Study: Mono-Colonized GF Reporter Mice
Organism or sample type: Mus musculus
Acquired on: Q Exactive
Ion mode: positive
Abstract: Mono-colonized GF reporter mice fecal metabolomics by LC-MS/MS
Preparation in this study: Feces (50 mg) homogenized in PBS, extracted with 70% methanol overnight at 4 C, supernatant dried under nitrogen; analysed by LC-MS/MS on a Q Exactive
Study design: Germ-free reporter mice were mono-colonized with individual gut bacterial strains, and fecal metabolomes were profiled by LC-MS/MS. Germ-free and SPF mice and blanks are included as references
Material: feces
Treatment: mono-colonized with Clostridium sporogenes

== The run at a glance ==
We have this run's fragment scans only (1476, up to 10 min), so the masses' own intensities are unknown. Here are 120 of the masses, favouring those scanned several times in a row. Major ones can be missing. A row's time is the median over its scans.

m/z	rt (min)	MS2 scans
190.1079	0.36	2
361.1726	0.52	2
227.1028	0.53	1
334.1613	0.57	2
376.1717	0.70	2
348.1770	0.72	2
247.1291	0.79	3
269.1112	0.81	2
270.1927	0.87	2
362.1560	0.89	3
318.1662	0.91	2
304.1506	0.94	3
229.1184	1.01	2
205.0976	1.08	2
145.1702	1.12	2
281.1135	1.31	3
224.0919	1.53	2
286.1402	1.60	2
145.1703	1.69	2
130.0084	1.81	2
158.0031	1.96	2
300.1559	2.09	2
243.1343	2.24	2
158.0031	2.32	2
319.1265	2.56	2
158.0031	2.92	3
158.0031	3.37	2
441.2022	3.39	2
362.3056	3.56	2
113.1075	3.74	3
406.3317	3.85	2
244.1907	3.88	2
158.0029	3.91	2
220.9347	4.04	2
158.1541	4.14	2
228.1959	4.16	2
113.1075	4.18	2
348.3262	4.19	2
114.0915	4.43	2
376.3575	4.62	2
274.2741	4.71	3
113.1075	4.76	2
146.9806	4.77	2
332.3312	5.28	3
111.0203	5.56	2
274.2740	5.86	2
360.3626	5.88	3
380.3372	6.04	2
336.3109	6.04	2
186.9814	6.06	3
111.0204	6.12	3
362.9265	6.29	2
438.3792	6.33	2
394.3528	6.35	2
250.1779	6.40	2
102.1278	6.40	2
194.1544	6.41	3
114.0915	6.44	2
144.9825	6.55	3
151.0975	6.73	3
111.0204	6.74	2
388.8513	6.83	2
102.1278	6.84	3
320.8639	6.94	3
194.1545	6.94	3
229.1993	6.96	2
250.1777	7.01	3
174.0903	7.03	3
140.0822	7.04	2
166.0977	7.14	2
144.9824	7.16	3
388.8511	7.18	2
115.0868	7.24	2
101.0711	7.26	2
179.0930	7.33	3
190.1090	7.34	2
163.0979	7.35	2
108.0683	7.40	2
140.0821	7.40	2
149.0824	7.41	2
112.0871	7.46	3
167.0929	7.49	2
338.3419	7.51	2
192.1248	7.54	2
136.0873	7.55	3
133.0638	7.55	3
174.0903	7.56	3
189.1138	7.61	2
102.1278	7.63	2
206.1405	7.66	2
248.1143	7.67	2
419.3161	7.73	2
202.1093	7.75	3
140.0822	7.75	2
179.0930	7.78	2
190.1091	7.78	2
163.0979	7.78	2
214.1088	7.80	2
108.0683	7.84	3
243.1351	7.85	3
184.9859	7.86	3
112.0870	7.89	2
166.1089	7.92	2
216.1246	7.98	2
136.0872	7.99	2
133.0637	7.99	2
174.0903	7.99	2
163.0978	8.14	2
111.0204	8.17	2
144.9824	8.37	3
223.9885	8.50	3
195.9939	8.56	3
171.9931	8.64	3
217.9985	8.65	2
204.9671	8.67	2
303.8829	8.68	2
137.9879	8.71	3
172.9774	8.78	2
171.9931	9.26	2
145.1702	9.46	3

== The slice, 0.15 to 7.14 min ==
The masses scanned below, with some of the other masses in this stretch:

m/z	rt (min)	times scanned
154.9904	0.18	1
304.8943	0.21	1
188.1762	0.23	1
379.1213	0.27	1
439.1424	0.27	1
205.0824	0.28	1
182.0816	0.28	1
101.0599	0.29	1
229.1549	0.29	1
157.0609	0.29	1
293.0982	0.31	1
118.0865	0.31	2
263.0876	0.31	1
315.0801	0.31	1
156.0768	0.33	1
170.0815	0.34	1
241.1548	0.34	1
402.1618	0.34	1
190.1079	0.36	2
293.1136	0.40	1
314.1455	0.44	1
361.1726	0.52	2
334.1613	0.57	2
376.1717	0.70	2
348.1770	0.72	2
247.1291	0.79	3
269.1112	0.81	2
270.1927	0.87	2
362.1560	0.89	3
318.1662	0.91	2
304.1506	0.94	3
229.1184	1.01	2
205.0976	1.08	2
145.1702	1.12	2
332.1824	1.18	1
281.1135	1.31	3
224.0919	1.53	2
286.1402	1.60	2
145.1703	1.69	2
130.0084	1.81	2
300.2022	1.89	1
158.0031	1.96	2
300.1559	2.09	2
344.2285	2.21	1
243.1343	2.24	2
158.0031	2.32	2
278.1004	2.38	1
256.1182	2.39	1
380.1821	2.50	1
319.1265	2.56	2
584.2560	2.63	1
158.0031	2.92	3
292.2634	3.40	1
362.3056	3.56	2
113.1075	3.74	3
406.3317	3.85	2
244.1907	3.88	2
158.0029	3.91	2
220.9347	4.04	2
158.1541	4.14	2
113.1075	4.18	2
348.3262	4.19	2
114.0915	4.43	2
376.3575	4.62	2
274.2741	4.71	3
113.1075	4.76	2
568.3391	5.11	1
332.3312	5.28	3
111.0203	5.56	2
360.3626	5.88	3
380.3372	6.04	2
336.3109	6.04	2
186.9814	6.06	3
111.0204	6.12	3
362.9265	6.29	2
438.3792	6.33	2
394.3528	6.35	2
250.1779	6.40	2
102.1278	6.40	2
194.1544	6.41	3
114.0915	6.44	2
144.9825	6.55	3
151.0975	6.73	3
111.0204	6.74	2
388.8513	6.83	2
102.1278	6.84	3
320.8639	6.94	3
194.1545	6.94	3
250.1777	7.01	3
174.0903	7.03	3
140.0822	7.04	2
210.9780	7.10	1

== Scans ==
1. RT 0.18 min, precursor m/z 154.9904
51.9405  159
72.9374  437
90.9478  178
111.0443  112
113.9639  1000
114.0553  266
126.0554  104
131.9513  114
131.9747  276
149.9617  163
Reads as iron adduct ion (FeC4H7N2O+).

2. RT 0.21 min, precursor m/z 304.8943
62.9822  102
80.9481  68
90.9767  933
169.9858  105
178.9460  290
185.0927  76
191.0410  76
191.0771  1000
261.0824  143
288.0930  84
Likely inorganic or metal-containing ion. A better scan would help confirm this.

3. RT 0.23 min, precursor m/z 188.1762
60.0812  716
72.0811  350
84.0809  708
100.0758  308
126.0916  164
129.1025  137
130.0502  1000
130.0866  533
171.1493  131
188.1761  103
Ion formula C9H22N3O+; adduct and structure open.
Candidates, with the chance of each:
  N1-Acetylspermidine, CC(=O)NCCCNCCCCN as [M+H]+ (15%)
  C[N+](C)(C)CC(=O)NCCCCN as [M]+ (in silico) (11%)
  other (74%)
Peak assignments:
  188.1761 = C9H22N3O+ precursor
  171.1493 = C9H19N2O+ loss of NH3
  129.1025 = C6H13N2O+ loss of C3H9N
  100.0758 = C5H10NO+ loss of C4H12N2
  84.0809 = C5H10N+ loss of C4H12N2O
  72.0811 = C4H10N+ loss of C5H12N2O
  60.0812 = C3H10N+ loss of C6H12N2O

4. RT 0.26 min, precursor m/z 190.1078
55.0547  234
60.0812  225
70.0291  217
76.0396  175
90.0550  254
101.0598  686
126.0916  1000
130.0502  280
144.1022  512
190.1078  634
Ion formula C8H16NO4+; adduct and structure open. A better scan would help confirm this.
Peak assignments:
  190.1078 = C8H16NO4+ precursor
  144.1022 = C7H14NO2+ loss of CH2O2
  130.0502 = C5H8NO3+ loss of C3H8O
  126.0916 = C7H12NO+ loss of CH2O2 + H2O
  101.0598 = C5H9O2+ loss of C3H7NO2
  90.0550 = C3H8NO2+ loss of C5H8O2
  76.0396 = C2H6NO2+ loss of C6H10O2
  70.0291 = C3H4NO+ loss of C5H12O3
  60.0812 = C3H10N+ loss of C5H6O4
  55.0547 = C4H7+ loss of C4H9NO4

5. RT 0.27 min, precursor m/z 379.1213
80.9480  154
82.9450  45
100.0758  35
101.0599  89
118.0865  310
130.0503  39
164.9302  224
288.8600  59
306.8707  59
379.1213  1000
Low-mass fragments fit 130.0503 C5H8NO3+, 118.0865 C5H12NO2+.

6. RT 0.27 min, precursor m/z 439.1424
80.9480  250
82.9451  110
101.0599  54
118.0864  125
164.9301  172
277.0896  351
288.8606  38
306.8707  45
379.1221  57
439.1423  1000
Likely formula C15H28O13 ([M+Na]+, ion C15H28NaO13+).

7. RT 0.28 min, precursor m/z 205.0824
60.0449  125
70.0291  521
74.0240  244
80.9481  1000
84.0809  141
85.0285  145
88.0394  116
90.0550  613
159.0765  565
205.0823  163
Likely formula C7H12N2O5 ([M+H]+, ion C7H13N2O5+).
Candidates for C7H12N2O5 [M+H]+, with the chance of each:
  aspartylalanine, CC(NC(=O)C(N)CC(=O)O)C(=O)O (17%)
  beta-aspartyl-alanine, CC(NC(=O)CC(N)C(=O)O)C(=O)O (14%)
  other (69%)
Peak assignments:
  205.0823 = C7H13N2O5+ precursor
  159.0765 = C6H11N2O3+ loss of CH2O2
  90.0550 = C3H8NO2+ loss of C4H5NO3
  88.0394 = C3H6NO2+ loss of C4H7NO3
  85.0285 = C4H5O2+ loss of C3H8N2O3
  84.0809 = C5H10N+ loss of C2H3NO5
  74.0240 = C2H4NO2+ loss of C5H9NO3
  70.0291 = C3H4NO+ loss of C4H9NO4
  60.0449 = C2H6NO+ loss of C5H7NO4

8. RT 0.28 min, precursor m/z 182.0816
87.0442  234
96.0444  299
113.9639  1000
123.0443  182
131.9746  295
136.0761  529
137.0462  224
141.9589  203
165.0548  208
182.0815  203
[M+H]+ of C9H11NO3; best candidate, uncertain: Tyrosine, NC(Cc1ccc(O)cc1)C(=O)O.

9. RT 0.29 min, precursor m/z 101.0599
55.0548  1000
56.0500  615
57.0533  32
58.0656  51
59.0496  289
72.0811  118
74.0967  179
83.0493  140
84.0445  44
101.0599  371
Likely formula C5H8O2 ([M+H]+, ion C5H9O2+).
Candidates for C5H8O2 [M+H]+, with the chance of each:
  5-valerolactone, O=C1CCCCO1 (24%)
  4-pentenoic acid, C=CCCC(=O)O (5%)
  Gamma-Valerolactone, CC1CCC(=O)O1 (5%)
  Glutaraldehyde, O=CCCCC=O (3%)
  other (63%)
Peak assignments:
  101.0599 = C5H9O2+ precursor
  83.0493 = C5H7O+ loss of H2O
  59.0496 = C3H7O+ loss of C2H2O
  55.0548 = C4H7+ loss of CH2O2

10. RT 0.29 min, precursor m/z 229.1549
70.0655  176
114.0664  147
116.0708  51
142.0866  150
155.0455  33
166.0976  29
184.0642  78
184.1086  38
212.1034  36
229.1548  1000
Best ion formula, uncertain: C11H21N2O3+.
Peak assignments:
  229.1548 = C11H21N2O3+ precursor
  142.0866 = C7H12NO2+ loss of C4H9NO
  116.0708 = C5H10NO2+ loss of C6H11NO
  70.0655 = C4H8N+ loss of C7H13NO3

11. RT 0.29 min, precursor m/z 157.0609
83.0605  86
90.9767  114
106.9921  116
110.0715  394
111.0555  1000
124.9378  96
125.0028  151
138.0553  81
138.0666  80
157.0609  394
[M+H]+ of C6H8N2O3, probably O=C(O)C(O)Cc1c[nH]cn1.
Candidates for C6H8N2O3 [M+H]+, with the chance of each:
  O=C(O)C(O)Cc1c[nH]cn1 (71%)
  other (29%)
Peak assignments:
  157.0609 = C6H9N2O3+ precursor
  111.0555 = C5H7N2O+ loss of CH2O2
  83.0605 = C4H7N2+ (*Cc1c[nH]cn1)

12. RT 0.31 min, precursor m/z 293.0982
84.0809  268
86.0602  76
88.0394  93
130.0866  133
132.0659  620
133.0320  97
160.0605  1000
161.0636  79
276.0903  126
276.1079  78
[M+H]+ of C10H16N2O8; best candidate, uncertain: EDTA, O=C(O)CN(CCN(CC(=O)O)CC(=O)O)CC(=O)O.
Candidates for C10H16N2O8 [M+H]+, with the chance of each:
  EDTA, O=C(O)CN(CCN(CC(=O)O)CC(=O)O)CC(=O)O (58%)
  other (42%)
Peak assignments:
  160.0605 = C6H10NO4+ loss of C4H7NO4
  132.0659 = C5H10NO3+ loss of C5H7NO5
  130.0866 = C6H12NO2+ loss of C4H5NO6
  88.0394 = C3H6NO2+
  86.0602 = C4H8NO+
  84.0809 = C5H10N+

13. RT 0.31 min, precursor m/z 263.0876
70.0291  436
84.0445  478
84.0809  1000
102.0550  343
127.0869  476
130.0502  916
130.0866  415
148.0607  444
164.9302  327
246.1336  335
Tentatively Asp-Glu, NC(CC(=O)O)C(=O)NC(CCC(=O)O)C(=O)O or a related isomer (C9H14N2O7, [M+H]+).
Peak assignments:
  148.0607 = C5H10NO4+ loss of C4H5NO3
  130.0866 = C6H12NO2+ loss of C3H3NO5
  130.0502 = C5H8NO3+ loss of C4H7NO4
  127.0869 = C6H11N2O+ loss of C3H4O6
  102.0550 = C4H8NO2+ loss of C5H7NO5
  84.0809 = C5H10N+ loss of C4H5NO7
  84.0445 = C4H6NO+ loss of C5H9NO6
  70.0291 = C3H4NO+ loss of C6H11NO6

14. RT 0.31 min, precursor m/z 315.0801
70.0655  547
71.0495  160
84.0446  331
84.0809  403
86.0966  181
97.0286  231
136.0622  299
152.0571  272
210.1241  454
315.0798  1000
Elutes with scan 12, and together they fit one molecule, C10H16N2O8, as [M+H]+ there and [M+Na]+ here. That would make the ion C10H16N2NaO8+.
Peak assignments:
  315.0798 = C10H16N2NaO8+ precursor
  97.0286 = C5H5O2+
  86.0966 = C5H12N+
  84.0809 = C5H10N+
  84.0446 = C4H6NO+
  71.0495 = C4H7O+
  70.0655 = C4H8N+

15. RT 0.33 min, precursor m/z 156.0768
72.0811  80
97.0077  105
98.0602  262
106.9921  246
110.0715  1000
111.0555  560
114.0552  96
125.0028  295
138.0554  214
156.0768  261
Likely formula C6H9N3O2 ([M+H]+, ion C6H10N3O2+).
Candidates for C6H9N3O2 [M+H]+, with the chance of each:
  histidine, NC(Cc1c[nH]cn1)C(=O)O (12%)
  2-hydroxy-3-(1H-imidazol-5-yl)propanamide, NC(=O)C(O)Cc1cnc[nH]1 (in silico) (4%)
  other (84%)
Peak assignments:
  156.0768 = C6H10N3O2+ precursor
  114.0552 = C5H8NO2+ loss of CH2N2
  111.0555 = C5H7N2O+ loss of CH3NO
  110.0715 = C5H8N3+ loss of CH2O2
  98.0602 = C5H8NO+ loss of CH2N2O
  72.0811 = C4H10N+ loss of C2N2O2

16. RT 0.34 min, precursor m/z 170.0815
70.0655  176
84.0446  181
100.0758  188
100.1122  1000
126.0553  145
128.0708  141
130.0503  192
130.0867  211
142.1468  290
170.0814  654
Ion formula C8H12NO3+; adduct and structure open.

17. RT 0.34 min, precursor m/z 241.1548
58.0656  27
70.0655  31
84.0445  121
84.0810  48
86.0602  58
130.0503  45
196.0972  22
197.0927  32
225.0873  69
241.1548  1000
Best ion formula, uncertain: C12H21N2O3+. A better scan would help confirm this.
Peak assignments:
  241.1548 = C12H21N2O3+ precursor
  197.0927 = C9H13N2O3+ loss of C3H8
  196.0972 = C10H14NO3+ loss of C2H7N
  130.0503 = C5H8NO3+ loss of C7H13N
  86.0602 = C4H8NO+ loss of C8H13NO2
  84.0810 = C5H10N+ loss of C7H11NO3
  84.0445 = C4H6NO+ loss of C8H15NO2
  70.0655 = C4H8N+ loss of C8H13NO3
  58.0656 = C3H8N+ loss of C9H13NO3

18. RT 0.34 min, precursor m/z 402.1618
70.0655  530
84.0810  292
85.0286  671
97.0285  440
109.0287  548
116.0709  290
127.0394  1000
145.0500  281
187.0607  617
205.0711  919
Ion formula C14H28NO12+; adduct and structure open.
Peak assignments:
  205.0711 = C8H13O6+ loss of C6H15NO6
  187.0607 = C8H11O5+
  145.0500 = C6H9O4+
  127.0394 = C6H7O3+
  109.0287 = C6H5O2+
  97.0285 = C5H5O2+
  85.0286 = C4H5O2+

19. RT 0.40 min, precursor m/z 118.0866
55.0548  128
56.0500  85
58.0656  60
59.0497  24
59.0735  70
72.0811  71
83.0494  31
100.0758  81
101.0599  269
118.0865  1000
Elutes with scan 9, and the two masses fit one molecule, C5H8O2, as [M+H]+ there and [M+NH4]+ here. The ion is then C5H12NO2+.
Peak assignments:
  118.0865 = C5H12NO2+ precursor
  101.0599 = C5H9O2+ loss of NH3
  100.0758 = C5H10NO+ loss of H2O
  83.0494 = C5H7O+ loss of H2O + NH3
  72.0811 = C4H10N+ loss of CH2O2
  59.0497 = C3H7O+ loss of C2H5NO
  58.0656 = C3H8N+ loss of C2H4O2
  56.0500 = C3H6N+ loss of C2H6O2
  55.0548 = C4H7+ loss of CH5NO2

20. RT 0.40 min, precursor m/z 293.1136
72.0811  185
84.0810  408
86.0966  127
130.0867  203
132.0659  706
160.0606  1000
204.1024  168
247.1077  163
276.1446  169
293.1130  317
Likely formula C14H16N2O5 ([M+H]+, ion C14H17N2O5+).
Peak assignments:
  293.1130 = C14H17N2O5+ precursor
  247.1077 = C13H15N2O3+ loss of CH2O2
  204.1024 = C12H14NO2+ loss of C2H3NO3
  160.0606 = C6H10NO4+ loss of C8H7NO
  132.0659 = C5H10NO3+ loss of C9H7NO2
  130.0867 = C6H12NO2+ loss of C8H5NO3
  86.0966 = C5H12N+
  84.0810 = C5H10N+
  72.0811 = C4H10N+

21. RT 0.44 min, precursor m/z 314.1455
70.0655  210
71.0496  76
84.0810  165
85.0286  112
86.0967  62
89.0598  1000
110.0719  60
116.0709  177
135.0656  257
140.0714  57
Ion formula C11H24NO9+; adduct and structure open.
Peak assignments:
  135.0656 = C5H11O4+ loss of C6H13NO5
  89.0598 = C4H9O2+
  85.0286 = C4H5O2+
  71.0496 = C4H7O+

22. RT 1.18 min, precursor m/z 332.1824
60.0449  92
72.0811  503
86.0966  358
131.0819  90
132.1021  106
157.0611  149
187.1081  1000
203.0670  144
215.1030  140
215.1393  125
Likely formula C14H25N3O6 ([M+H]+, ion C14H26N3O6+).
Candidates for C14H25N3O6 [M+H]+, with the chance of each:
  Val-Asp-Val, CC(C)C(N)C(=O)NC(CC(=O)O)C(=O)NC(C(=O)O)C(C)C (5%)
  Asp-Val-Val, CC(C)C(NC(=O)C(NC(=O)C(N)CC(=O)O)C(C)C)C(=O)O (5%)
  other (90%)
Peak assignments:
  215.1393 = C10H19N2O3+ loss of C4H7NO3
  215.1030 = C9H15N2O4+ loss of C5H11NO2
  203.0670 = C7H11N2O5+ loss of C7H15NO
  187.1081 = C8H15N2O3+ loss of C6H11NO3
  157.0611 = C6H9N2O3+ loss of C8H17NO3
  132.1021 = C6H14NO2+
  131.0819 = C5H11N2O2+
  86.0966 = C5H12N+
  72.0811 = C4H10N+
  60.0449 = C2H6NO+

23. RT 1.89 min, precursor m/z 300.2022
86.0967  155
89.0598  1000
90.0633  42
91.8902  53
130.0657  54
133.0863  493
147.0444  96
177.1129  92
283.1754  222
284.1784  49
C12H26O7, seen as [M+NH4]+; assigned to Hexaethylene glycol, OCCOCCOCCOCCOCCOCCO. Class: Organooxygen compounds.
Candidates for C12H26O7 [M+NH4]+, with the chance of each:
  Hexaethylene glycol, OCCOCCOCCOCCOCCOCCO (95%)
  other (5%)
Peak assignments:
  283.1754 = C12H27O7+ loss of NH3
  133.0863 = C6H13O3+ (*CCOCCOCCO)
  89.0598 = C4H9O2+ (*CCOCCO)

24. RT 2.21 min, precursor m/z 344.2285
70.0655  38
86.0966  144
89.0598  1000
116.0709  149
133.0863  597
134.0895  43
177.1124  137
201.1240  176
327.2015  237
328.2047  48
C14H30O8, seen as [M+NH4]+; assigned to heptaethylene glycol, OCCOCCOCCOCCOCCOCCOCCO.
Candidates for C14H30O8 [M+NH4]+, with the chance of each:
  heptaethylene glycol, OCCOCCOCCOCCOCCOCCOCCO (94%)
  other (6%)
Peak assignments:
  327.2015 = C14H31O8+ loss of NH3
  177.1124 = C8H17O4+ (*CCOCCOCCOCCO)
  133.0863 = C6H13O3+ (*CCOCCOCCO)
  89.0598 = C4H9O2+ (*CCOCCO)

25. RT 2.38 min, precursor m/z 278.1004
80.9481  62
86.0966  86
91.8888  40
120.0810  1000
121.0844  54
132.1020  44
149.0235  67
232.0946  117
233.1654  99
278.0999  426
Likely formula C12H17NO5 ([M+Na]+, ion C12H17NNaO5+). This ion alone may not settle the call.
Peak assignments:
  278.0999 = C12H17NNaO5+ precursor
  232.0946 = C11H15NNaO3+ loss of CH2O2
  149.0235 = C8H5O3+
  132.1020 = C6H14NO2+ loss of C6H3NaO3
  120.0810 = C8H10N+ loss of C4H7NaO5
  86.0966 = C5H12N+ loss of C7H5NaO5

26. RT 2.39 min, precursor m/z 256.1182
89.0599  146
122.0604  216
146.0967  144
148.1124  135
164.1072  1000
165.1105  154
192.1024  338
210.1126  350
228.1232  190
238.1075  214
Appears at about the same time as scan 25, and the two masses fit one molecule, C12H17NO5, as [M+Na]+ there and [M+H]+ here. That would make the ion C12H18NO5+.
Peak assignments:
  238.1075 = C12H16NO4+ loss of H2O
  228.1232 = C11H18NO4+ loss of CO
  210.1126 = C11H16NO3+ loss of CH2O2
  192.1024 = C11H14NO2+ loss of CH2O2 + H2O
  164.1072 = C10H14NO+ loss of C2H4O4
  148.1124 = C10H14N+ loss of C2H4O5
  146.0967 = C10H12N+ loss of C2H6O5
  122.0604 = C7H8NO+ loss of C5H10O4
  89.0599 = C4H9O2+ loss of C8H9NO3

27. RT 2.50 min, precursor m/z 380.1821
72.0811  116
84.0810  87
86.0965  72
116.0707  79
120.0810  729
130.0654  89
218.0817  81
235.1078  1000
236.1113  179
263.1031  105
Likely formula C18H25N3O6 ([M+H]+, ion C18H26N3O6+).
Candidates for C18H25N3O6 [M+H]+, with the chance of each:
  Asp-Phe-Val, CC(C)C(NC(=O)C(Cc1ccccc1)NC(=O)C(N)CC(=O)O)C(=O)O (46%)
  other (54%)
Peak assignments:
  263.1031 = C13H15N2O4+ loss of C5H11NO2
  235.1078 = C12H15N2O3+ loss of C6H11NO3
  218.0817 = C12H12NO3+ loss of C6H14N2O3
  130.0654 = C9H8N+
  120.0810 = C8H10N+
  116.0707 = C5H10NO2+
  86.0965 = C5H12N+
  84.0810 = C5H10N+
  72.0811 = C4H10N+

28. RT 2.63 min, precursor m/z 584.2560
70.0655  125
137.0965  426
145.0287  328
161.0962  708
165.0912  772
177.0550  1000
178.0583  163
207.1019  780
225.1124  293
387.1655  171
Likely formula C24H38O15 ([M+NH4]+, ion C24H42NO15+).
Candidates for C24H38O15 [M+NH4]+, with the chance of each:
  CC(=CC=CCC(C)C(O)CC(=O)O)C(=O)OCC1OC(OC2(CO)OC(CO)C(O)C2O)C(O)C(O)C1O (14%)
  other (86%)
Peak assignments:
  387.1655 = C18H27O9+ loss of C6H15NO6
  225.1124 = C12H17O4+
  207.1019 = C12H15O3+
  177.0550 = C10H9O3+
  165.0912 = C10H13O2+
  161.0962 = C11H13O+
  145.0287 = C9H5O2+
  137.0965 = C9H13O+

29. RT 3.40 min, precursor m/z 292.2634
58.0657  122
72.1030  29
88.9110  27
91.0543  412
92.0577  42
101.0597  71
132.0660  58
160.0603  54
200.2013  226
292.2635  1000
Ranked ion formulas (unconfirmed): C19H34NO+, score 0.61. If right, neutral C19H33NO, [M+H]+. Assuming C19H34NO+: fragments: 200.2013 C12H26NO+, 91.0543 C7H7+, 58.0657 C3H8N+.

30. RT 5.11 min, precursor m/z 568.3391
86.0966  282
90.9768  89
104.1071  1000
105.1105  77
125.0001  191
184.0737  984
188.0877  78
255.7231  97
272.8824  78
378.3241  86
Best ion formula, uncertain: C28H52NNaO7P+. A better scan would help confirm this.
Peak assignments:
  104.1071 = C5H14NO+
  86.0966 = C5H12N+

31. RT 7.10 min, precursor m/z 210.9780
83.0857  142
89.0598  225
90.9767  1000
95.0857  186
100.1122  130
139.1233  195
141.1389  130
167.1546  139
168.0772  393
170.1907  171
Unassigned.

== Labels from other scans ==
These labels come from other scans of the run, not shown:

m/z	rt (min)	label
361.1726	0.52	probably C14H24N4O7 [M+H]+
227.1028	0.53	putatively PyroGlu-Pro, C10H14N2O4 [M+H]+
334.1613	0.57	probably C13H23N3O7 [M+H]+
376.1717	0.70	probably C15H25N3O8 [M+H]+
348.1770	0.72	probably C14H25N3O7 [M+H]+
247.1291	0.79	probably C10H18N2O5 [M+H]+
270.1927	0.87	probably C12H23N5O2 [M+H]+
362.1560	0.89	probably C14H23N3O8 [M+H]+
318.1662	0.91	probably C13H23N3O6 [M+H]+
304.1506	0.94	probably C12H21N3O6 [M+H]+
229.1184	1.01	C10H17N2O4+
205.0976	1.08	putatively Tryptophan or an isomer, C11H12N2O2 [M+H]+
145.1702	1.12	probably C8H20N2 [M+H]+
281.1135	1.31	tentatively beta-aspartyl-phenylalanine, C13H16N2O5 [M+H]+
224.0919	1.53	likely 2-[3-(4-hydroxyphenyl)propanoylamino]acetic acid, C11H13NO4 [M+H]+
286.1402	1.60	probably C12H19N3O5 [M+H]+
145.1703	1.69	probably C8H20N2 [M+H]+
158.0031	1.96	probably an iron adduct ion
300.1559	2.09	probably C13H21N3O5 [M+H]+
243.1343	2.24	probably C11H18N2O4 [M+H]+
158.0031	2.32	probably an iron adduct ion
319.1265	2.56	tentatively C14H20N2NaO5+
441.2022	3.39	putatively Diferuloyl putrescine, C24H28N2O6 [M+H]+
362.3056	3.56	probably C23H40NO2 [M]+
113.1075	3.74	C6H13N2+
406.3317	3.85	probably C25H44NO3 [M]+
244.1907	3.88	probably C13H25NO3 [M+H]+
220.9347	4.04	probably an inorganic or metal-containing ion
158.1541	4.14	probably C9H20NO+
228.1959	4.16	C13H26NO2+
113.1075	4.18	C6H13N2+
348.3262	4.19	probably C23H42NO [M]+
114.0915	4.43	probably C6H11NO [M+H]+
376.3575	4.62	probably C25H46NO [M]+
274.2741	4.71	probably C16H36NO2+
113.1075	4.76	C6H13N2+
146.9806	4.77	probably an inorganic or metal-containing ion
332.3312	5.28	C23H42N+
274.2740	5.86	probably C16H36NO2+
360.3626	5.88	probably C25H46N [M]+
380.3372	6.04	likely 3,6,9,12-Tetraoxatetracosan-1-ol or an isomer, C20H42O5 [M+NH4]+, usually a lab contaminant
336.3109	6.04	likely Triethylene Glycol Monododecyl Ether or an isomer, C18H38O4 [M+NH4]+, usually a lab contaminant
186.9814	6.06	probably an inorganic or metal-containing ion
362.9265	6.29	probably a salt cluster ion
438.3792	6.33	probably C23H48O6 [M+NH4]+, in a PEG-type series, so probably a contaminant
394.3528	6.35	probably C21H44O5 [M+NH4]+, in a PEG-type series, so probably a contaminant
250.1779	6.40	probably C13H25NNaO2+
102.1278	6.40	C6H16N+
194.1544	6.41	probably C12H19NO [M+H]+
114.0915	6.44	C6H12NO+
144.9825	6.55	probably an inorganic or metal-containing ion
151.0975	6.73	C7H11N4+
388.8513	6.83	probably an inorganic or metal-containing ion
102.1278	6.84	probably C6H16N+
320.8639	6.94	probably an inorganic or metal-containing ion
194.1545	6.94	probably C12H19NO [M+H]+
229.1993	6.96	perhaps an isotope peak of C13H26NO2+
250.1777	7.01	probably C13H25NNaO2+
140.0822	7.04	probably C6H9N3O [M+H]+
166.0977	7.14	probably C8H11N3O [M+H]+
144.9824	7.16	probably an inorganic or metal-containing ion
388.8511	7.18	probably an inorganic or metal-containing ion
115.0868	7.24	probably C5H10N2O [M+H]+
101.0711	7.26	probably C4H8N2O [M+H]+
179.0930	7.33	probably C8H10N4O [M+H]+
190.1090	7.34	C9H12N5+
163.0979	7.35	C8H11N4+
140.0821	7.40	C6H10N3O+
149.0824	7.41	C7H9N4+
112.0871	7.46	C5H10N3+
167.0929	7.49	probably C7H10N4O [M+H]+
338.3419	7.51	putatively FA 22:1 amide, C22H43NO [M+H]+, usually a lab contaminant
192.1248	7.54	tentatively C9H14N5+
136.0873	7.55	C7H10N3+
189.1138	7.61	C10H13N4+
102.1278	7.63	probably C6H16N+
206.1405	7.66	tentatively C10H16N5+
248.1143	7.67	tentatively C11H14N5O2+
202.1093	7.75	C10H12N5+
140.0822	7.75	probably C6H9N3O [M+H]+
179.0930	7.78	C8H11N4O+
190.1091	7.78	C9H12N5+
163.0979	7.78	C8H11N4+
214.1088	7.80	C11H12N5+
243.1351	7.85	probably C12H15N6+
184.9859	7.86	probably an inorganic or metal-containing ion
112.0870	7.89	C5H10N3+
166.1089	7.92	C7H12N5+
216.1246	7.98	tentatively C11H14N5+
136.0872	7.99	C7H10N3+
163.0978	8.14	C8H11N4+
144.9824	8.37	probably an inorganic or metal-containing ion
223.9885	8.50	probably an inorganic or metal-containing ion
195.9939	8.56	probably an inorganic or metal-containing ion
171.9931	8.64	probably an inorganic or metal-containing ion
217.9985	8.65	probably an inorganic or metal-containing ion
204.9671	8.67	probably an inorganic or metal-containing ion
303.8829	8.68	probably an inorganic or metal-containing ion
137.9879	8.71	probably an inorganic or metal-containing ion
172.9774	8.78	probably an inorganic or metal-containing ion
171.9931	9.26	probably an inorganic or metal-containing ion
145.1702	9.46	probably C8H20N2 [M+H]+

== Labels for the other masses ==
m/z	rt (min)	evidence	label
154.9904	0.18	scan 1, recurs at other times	probably an iron adduct ion (perhaps background, or a peak's tail)
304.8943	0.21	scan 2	probably an inorganic or metal-containing ion
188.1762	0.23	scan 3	C9H22N3O+
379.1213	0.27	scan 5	no label
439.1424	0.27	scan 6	probably C15H28O13 [M+Na]+
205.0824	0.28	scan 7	probably C7H12N2O5 [M+H]+
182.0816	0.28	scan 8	tentatively Tyrosine, C9H11NO3 [M+H]+
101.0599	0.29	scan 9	probably C5H8O2 [M+H]+
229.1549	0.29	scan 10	tentatively C11H21N2O3+
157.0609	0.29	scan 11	likely O=C(O)C(O)Cc1c[nH]cn1, C6H8N2O3 [M+H]+
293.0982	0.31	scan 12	tentatively EDTA, C10H16N2O8 [M+H]+, usually a lab contaminant
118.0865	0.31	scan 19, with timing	probably [M+NH4]+ of the molecule that gives 101.0599 (C5H8O2)
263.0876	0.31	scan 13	tentatively Asp-Glu or an isomer, C9H14N2O7 [M+H]+
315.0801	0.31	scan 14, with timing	probably [M+Na]+ of the molecule that gives 293.0982 (tentatively EDTA), usually a lab contaminant
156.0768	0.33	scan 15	probably C6H9N3O2 [M+H]+
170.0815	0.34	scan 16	probably C8H12NO3+
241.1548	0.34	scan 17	tentatively C12H21N2O3+
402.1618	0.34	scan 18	C14H28NO12+
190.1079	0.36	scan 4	probably C8H16NO4+
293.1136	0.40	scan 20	probably C14H16N2O5 [M+H]+
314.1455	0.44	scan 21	C11H24NO9+
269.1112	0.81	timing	probably [M+Na]+ of the molecule that gives 247.1291 (C10H18N2O5)
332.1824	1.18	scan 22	probably C14H25N3O6 [M+H]+
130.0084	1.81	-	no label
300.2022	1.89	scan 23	Hexaethylene glycol, C12H26O7 [M+NH4]+, usually a lab contaminant
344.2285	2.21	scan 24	heptaethylene glycol, C14H30O8 [M+NH4]+, usually a lab contaminant
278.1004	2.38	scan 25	probably C12H17NO5 [M+Na]+
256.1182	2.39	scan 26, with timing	probably [M+H]+ of the molecule that gives 278.1004 (C12H17NO5)
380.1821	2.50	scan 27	probably C18H25N3O6 [M+H]+
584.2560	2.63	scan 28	probably C24H38O15 [M+NH4]+
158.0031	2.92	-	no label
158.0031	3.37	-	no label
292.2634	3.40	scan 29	no label
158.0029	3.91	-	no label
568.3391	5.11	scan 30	tentatively C28H52NNaO7P+
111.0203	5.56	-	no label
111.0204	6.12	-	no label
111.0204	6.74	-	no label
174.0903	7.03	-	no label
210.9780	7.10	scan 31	no label
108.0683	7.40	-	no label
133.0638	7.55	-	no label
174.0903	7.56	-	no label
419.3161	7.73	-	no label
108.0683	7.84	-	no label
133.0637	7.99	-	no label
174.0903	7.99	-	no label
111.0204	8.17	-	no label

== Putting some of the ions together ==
- At 0.29 min, 2 masses probably come from one molecule, C5H8O2: 101.0599 [M+H]+ and 118.0865 [M+NH4]+.
- At 0.31 min, 2 masses probably come from one molecule, tentatively EDTA (C10H16N2O8), usually a lab contaminant: 293.0982 [M+H]+ and 315.0801 [M+Na]+.
- At 0.79 min, 2 masses probably come from one molecule, C10H18N2O5: 247.1291 [M+H]+ and 269.1112 [M+Na]+.
- At 2.38 min, 2 masses probably come from one molecule, C12H17NO5: 278.1004 [M+Na]+ and 256.1182 [M+H]+.